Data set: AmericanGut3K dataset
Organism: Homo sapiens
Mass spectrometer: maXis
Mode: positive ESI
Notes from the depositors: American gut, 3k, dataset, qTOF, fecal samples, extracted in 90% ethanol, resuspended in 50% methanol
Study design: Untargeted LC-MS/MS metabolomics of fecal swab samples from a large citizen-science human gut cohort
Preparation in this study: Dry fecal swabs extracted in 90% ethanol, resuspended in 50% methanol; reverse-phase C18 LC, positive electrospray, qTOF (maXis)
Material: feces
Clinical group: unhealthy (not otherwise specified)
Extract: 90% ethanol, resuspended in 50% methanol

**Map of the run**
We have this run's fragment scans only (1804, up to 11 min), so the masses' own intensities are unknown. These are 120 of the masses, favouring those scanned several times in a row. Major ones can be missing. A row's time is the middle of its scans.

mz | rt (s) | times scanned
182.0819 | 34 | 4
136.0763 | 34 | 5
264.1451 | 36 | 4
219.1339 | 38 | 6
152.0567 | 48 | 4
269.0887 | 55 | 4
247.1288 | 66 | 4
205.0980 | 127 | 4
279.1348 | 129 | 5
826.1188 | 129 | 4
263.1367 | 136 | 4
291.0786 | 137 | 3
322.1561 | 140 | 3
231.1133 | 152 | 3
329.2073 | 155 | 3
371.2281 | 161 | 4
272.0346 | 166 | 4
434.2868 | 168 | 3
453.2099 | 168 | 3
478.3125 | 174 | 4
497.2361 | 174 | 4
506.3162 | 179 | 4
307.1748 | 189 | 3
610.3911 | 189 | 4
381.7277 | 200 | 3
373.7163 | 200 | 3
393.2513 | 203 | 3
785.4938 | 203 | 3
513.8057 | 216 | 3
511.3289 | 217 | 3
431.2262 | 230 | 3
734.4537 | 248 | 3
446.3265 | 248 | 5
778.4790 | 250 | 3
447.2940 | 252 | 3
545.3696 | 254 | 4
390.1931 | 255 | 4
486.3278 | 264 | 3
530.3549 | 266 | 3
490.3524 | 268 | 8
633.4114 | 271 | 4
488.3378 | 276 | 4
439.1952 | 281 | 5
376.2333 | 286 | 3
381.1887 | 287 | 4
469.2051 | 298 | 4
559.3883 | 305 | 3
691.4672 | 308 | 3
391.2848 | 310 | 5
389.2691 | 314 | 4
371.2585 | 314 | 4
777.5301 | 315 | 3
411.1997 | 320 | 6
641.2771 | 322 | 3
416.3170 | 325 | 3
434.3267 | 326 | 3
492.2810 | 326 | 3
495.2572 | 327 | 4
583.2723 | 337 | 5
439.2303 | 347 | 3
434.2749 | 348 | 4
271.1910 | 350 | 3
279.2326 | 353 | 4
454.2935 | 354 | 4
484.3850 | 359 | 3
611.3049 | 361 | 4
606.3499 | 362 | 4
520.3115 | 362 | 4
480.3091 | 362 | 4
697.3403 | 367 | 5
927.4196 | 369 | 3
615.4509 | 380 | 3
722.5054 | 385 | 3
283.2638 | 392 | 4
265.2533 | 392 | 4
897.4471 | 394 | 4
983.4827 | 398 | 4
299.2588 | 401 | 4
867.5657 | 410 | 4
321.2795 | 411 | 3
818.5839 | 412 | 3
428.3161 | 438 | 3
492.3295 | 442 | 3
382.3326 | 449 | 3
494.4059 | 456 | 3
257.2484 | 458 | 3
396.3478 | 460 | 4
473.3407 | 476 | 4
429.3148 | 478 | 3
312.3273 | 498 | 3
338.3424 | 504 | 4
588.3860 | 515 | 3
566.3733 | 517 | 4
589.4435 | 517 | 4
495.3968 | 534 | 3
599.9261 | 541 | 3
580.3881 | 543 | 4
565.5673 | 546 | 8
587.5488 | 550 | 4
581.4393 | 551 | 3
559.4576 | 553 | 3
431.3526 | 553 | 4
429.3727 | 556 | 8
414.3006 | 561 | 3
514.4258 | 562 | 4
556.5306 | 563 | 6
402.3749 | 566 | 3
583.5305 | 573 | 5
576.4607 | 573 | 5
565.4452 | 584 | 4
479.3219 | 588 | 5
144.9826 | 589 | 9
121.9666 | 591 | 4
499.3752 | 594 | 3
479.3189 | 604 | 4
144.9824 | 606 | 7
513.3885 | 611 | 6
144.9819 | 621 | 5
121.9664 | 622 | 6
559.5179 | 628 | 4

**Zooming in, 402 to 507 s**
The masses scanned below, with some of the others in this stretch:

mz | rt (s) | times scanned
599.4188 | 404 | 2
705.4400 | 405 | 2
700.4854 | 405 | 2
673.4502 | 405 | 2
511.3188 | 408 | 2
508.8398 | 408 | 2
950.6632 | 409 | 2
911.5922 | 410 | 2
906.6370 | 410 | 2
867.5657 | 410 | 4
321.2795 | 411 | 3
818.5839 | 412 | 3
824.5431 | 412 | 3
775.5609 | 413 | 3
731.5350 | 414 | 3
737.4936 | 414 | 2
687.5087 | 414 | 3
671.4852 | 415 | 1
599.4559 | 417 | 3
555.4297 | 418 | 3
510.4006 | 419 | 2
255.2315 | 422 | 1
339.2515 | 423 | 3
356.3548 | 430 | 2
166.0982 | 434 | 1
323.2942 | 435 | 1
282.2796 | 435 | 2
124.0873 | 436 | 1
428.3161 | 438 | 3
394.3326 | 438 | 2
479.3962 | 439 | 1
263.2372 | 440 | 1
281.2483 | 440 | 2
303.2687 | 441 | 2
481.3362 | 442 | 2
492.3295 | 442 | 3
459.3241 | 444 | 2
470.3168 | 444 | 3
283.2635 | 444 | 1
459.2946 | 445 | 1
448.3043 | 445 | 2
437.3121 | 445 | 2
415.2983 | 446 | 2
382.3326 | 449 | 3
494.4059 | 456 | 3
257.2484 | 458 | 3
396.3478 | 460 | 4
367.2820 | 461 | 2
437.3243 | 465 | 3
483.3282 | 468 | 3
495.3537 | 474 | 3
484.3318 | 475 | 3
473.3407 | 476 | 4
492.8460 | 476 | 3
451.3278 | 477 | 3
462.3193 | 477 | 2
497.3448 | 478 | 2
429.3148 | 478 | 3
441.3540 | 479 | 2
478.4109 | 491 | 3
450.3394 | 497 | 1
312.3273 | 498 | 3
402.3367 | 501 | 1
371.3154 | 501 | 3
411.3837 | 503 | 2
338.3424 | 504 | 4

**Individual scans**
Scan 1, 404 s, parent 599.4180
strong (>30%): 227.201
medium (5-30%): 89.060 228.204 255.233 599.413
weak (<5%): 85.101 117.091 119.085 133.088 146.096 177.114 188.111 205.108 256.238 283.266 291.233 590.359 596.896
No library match. Candidate ion formulas, none certain: C34H55N4O5+ 0.09. By mass alone: 89.060 C4H9O2+.

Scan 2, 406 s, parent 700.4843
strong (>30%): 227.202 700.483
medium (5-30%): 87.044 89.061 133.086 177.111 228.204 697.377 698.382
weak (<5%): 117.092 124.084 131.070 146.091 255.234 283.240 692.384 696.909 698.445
[M+NH4]+ of C34H66O13; probably CCCCCCCCCCCC(=O)OCCOCCOCCOCCOCCOCCOCCOCCOCCOCCOC(C)=O or a near isomer. (p = 0.74). Class: Fatty Acyls.
Annotated peaks: m/z 87.044 C4H7O2+; m/z 117.092 C6H13O2+; m/z 227.202 C14H27O2+; m/z 700.483 C34H70NO13+ precursor

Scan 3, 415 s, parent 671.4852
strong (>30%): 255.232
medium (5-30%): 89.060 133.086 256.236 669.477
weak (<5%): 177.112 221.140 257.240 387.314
Tentative composition C36H72KO8+. (p = 0.70).
Annotated peaks: m/z 255.232 C16H31O2+
Candidates for C36H72O8 [M+K]+, with the chance of each: CCCCCCCCCCCCCC(=O)OCCOCCOCCOCCOCCOCCOCCCCCCCCCC (in silico), p=17%; none of these, p=83%

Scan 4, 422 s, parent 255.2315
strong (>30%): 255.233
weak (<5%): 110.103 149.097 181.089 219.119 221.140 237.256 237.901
Tentative composition C16H31O2+. A better scan would help confirm this.

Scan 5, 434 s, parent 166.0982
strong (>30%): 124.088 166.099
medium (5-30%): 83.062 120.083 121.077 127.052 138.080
Tentative composition C8H12N3O+.

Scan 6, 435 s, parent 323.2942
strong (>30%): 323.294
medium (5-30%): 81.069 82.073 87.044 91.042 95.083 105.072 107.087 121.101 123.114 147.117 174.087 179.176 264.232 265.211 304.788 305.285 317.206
Ion formula C21H39O2+; adduct and structure open. A better scan would help confirm this.

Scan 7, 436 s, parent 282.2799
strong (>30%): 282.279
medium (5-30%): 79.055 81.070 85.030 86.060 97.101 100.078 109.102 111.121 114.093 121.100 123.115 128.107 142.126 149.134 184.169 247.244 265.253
Likely formula C18H35NO ([M+H]+, ion C18H36NO+).

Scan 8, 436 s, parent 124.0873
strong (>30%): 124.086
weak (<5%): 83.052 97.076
Likely formula C6H9N3 ([M+H]+, ion C6H10N3+). A better scan would help confirm this. (p = 0.89).
Annotated peaks: m/z 97.076 C5H9N2+ (loss of HCN); m/z 124.086 C6H10N3+ precursor
Candidates for C6H9N3 [M+H]+, with the chance of each: 3,3'-Iminobispropanenitrile, N#CCCNCCC#N, p=33%; N'-[(E)-2-cyanoprop-1-enyl]ethanimidamide, CC(C#N)=CN=C(C)N, p=5%; 2,5-dimethylpyrimidin-4-amine, Cc1ncc(C)c(N)n1, p=4%; none of these, p=58%

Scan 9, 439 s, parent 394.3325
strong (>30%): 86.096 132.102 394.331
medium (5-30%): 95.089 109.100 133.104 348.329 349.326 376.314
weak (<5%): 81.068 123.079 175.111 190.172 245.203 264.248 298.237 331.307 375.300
A weak lead: FA 18:2 amide of leucine, C24H43NO3, [M+H]+. (p = 0.63).
Annotated peaks: m/z 86.096 C5H12N+; m/z 132.102 C6H14NO2+; m/z 348.329 C23H42NO+ (loss of CH2O2); m/z 394.331 C24H44NO3+ precursor

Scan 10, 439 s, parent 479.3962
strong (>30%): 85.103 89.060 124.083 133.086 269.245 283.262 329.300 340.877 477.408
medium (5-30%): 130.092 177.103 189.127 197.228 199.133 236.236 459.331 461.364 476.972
Tentative composition C26H55O7+. A better scan would help confirm this.

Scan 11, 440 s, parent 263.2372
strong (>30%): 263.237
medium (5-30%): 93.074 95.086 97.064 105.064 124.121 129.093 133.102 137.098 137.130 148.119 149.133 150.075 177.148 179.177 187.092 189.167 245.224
Ion formula C18H31O+; adduct and structure open. Possibly formed in the source.

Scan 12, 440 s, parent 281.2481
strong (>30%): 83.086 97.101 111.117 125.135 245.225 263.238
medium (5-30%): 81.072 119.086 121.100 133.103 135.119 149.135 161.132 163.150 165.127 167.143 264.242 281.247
Likely formula C18H32O2 ([M+H]+, ion C18H33O2+). (p = 0.83).
Annotated peaks: m/z 83.086 C6H11+; m/z 97.101 C7H13+; m/z 111.117 C8H15+; m/z 119.086 C9H11+; m/z 121.100 C9H13+; m/z 165.127 C11H17O+; m/z 167.143 C11H19O+; m/z 263.238 C18H31O+ (loss of H2O); m/z 281.247 C18H33O2+ precursor

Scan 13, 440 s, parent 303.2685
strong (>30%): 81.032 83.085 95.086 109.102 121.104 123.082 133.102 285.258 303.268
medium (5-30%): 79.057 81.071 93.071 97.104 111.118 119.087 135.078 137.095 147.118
Ion formula C21H35O+; adduct and structure open. A better scan would help confirm this. (p = 0.97).
Annotated peaks: m/z 81.071 C6H9+; m/z 83.085 C6H11+; m/z 93.071 C7H9+; m/z 95.086 C7H11+; m/z 109.102 C8H13+; m/z 111.118 C8H15+; m/z 119.087 C9H11+; m/z 123.082 C8H11O+; m/z 137.095 C9H13O+; m/z 285.258 C21H33+ (loss of H2O); m/z 303.268 C21H35O+ precursor
Candidates for C21H34O [M+H]+, with the chance of each: CCC1CCC2C3CCC4CC(=O)CCC4(C)C3CCC12C, p=12%; CCC1CCC2C3CCC4CCCC(=O)C4(C)C3CCC12C, p=11%; CCC1C(=O)CC2C3CCC4CCCCC4(C)C3CCC12C, p=9%; none of these, p=68%

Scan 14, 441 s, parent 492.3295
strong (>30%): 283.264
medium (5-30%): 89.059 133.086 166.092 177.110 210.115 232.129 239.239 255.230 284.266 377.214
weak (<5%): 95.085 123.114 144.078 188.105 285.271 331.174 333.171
Tentative composition C28H46NO6+. A better scan would help confirm this. (p = 0.72).
Annotated peaks: m/z 239.239 C16H31O+; m/z 283.264 C18H35O2+

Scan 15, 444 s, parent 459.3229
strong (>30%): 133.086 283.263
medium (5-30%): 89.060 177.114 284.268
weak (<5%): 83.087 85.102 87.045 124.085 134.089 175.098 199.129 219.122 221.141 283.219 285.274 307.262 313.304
Tentative composition C27H43N2O4+. A better scan would help confirm this. (p = 0.71).
Annotated peaks: m/z 85.102 C6H13+; m/z 283.263 C18H35O2+

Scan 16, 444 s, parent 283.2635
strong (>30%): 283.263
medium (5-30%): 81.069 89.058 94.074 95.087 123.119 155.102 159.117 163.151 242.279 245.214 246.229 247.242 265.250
Tentative composition C18H35O2+.

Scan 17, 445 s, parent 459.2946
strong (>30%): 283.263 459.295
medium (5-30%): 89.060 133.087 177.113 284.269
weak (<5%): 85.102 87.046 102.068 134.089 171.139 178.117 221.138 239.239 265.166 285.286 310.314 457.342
Tentative composition C24H43O8+. A better scan would help confirm this. (p = 0.77).
Annotated peaks: m/z 85.102 C6H13+; m/z 89.060 C4H9O2+; m/z 177.113 C8H17O4+; m/z 221.138 C10H21O5+; m/z 283.263 C18H35O2+; m/z 459.295 C24H43O8+ precursor

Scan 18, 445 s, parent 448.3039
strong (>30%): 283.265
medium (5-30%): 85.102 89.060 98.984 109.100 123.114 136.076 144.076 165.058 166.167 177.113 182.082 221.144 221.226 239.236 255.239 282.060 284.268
Tentative composition C26H42NO5+. A better scan would help confirm this. (p = 0.77).
Annotated peaks: m/z 85.102 C6H13+; m/z 136.076 C8H10NO+; m/z 182.082 C9H12NO3+; m/z 221.226 C16H29+; m/z 283.265 C18H35O2+

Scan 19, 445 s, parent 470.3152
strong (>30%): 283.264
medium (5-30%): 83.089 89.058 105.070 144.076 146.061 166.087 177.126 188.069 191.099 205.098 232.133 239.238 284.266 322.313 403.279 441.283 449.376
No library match. No formula scored well. By mass alone: 144.076 C5H10N3O2+, 105.070 C8H9+.

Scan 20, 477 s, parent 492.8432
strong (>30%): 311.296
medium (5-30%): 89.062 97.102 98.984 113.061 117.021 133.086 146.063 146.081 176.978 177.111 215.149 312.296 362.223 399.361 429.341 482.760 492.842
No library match. No formula scored well. By mass alone: 146.081 C6H12NO3+, 97.102 C7H13+.

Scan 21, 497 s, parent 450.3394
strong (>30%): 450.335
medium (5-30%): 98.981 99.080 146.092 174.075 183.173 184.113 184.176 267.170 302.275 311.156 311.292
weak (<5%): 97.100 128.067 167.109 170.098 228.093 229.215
Tentative composition C30H44NO2+. This ion alone may not settle the call.

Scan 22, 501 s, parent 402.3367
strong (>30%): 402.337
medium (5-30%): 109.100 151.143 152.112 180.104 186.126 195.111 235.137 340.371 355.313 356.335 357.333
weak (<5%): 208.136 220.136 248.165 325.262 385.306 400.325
Tentative composition C26H44NO2+.

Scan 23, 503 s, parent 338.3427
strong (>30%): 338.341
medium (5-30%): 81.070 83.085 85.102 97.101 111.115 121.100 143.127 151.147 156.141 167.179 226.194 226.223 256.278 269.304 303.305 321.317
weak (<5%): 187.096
Ion formula C22H44NO+; adduct and structure open.

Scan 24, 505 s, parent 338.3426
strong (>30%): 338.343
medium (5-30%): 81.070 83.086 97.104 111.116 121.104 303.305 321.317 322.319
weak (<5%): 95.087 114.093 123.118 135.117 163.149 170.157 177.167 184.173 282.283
A weak lead: FA 22:1 amide, C22H43NO, [M+H]+. (p = 0.50).
Annotated peaks: m/z 81.070 C6H9+; m/z 83.086 C6H11+; m/z 95.087 C7H11+; m/z 111.116 C8H15+; m/z 123.118 C9H15+; m/z 135.117 C10H15+; m/z 163.149 C12H19+; m/z 303.305 C22H39+ (loss of H2O + NH3); m/z 321.317 C22H41O+ (loss of NH3); m/z 338.343 C22H44NO+ precursor

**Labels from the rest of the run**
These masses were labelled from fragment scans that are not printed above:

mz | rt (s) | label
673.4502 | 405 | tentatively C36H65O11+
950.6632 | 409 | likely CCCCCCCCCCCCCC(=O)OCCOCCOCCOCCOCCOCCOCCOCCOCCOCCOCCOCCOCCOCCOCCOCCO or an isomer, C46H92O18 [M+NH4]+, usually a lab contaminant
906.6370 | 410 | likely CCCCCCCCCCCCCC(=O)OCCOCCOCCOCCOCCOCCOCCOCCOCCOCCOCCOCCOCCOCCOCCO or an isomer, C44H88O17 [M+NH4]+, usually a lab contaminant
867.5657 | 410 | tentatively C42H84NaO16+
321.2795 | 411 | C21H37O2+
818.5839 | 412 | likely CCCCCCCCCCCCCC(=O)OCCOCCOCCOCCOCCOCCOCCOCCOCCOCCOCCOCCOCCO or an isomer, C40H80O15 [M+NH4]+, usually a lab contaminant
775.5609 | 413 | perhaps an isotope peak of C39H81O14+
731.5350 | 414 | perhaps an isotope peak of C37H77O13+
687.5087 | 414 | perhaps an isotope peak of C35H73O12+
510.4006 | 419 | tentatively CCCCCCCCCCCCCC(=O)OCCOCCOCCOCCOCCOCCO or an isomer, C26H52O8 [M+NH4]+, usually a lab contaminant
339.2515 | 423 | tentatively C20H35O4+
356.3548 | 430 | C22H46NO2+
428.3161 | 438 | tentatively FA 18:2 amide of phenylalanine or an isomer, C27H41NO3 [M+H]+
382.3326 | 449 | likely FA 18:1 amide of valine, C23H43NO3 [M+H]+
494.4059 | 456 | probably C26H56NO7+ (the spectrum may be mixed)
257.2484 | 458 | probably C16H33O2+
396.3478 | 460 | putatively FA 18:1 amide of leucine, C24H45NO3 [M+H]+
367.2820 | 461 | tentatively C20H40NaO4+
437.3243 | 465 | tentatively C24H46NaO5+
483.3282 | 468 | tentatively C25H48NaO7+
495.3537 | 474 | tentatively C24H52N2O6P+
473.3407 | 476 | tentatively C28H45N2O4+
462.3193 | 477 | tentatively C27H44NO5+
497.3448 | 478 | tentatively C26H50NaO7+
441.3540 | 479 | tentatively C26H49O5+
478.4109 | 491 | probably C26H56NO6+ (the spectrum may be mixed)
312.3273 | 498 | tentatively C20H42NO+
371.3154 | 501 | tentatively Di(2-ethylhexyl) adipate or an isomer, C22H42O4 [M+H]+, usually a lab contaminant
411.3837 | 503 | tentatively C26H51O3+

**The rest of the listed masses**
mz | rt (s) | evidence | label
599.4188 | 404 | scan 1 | no label
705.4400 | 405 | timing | probably [M+Na]+ of the molecule that gives 700.4854 (C34H66O13), usually a lab contaminant
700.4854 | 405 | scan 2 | likely CCCCCCCCCCCC(=O)OCCOCCOCCOCCOCCOCCOCCOCCOCCOCCOC(C)=O or an isomer, C34H66O13 [M+NH4]+, usually a lab contaminant
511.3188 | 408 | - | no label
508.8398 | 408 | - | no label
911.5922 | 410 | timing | probably [M+Na]+ of the molecule that gives 906.6370 (C44H88O17), usually a lab contaminant
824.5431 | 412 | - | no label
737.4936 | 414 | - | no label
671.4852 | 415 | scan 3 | tentatively C36H72KO8+
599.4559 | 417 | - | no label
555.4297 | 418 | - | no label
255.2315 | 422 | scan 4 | tentatively C16H31O2+
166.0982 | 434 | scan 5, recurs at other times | tentatively C8H12N3O+ (perhaps background, or a peak's tail)
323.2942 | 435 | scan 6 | probably C21H39O2+
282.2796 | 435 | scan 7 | probably C18H35NO [M+H]+
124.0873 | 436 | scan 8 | probably C6H9N3 [M+H]+
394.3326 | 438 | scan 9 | tentatively FA 18:2 amide of leucine, C24H43NO3 [M+H]+
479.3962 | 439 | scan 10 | tentatively C26H55O7+
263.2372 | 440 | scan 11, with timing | probably [M+H-H2O]+ of the molecule that gives 281.2483 (C18H32O2)
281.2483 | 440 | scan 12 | probably C18H32O2 [M+H]+
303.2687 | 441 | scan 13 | probably C21H35O+
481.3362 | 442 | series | probably an ethoxylated polymer, in a series 44.026 Da apart in neutral mass
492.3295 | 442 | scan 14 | tentatively C28H46NO6+
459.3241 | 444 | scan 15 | tentatively C27H43N2O4+
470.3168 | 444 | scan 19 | no label
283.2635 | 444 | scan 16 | tentatively C18H35O2+
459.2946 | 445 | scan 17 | tentatively C24H43O8+
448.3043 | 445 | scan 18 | tentatively C26H42NO5+
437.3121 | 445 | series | probably an ethoxylated polymer, in a series 44.026 Da apart in neutral mass
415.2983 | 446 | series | probably an ethoxylated polymer, in a series 44.026 Da apart in neutral mass
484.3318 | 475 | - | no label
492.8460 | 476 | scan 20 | no label
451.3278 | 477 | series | probably an ethoxylated polymer, in a series 44.026 Da apart in neutral mass
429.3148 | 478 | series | probably an ethoxylated polymer, in a series 44.026 Da apart in neutral mass
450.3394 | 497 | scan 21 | tentatively C30H44NO2+
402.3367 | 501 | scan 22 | tentatively C26H44NO2+
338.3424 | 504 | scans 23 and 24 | tentatively FA 22:1 amide, C22H43NO [M+H]+, usually a lab contaminant

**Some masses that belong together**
- At 405 s, 2 masses probably come from one molecule, likely CCCCCCCCCCCC(=O)OCCOCCOCCOCCOCCOCCOCCOCCOCCOCCOC(C)=O or an isomer (C34H66O13), usually a lab contaminant: 700.4854 [M+NH4]+ and 705.4400 [M+Na]+.
- At 410 s, 2 masses probably come from one molecule, likely CCCCCCCCCCCCCC(=O)OCCOCCOCCOCCOCCOCCOCCOCCOCCOCCOCCOCCOCCOCCOCCO or an isomer (C44H88O17), usually a lab contaminant: 906.6370 [M+NH4]+ and 911.5922 [M+Na]+.
- At 440 s, 2 masses probably come from one molecule, C18H32O2: 281.2483 [M+H]+ and 263.2372 [M+H-H2O]+.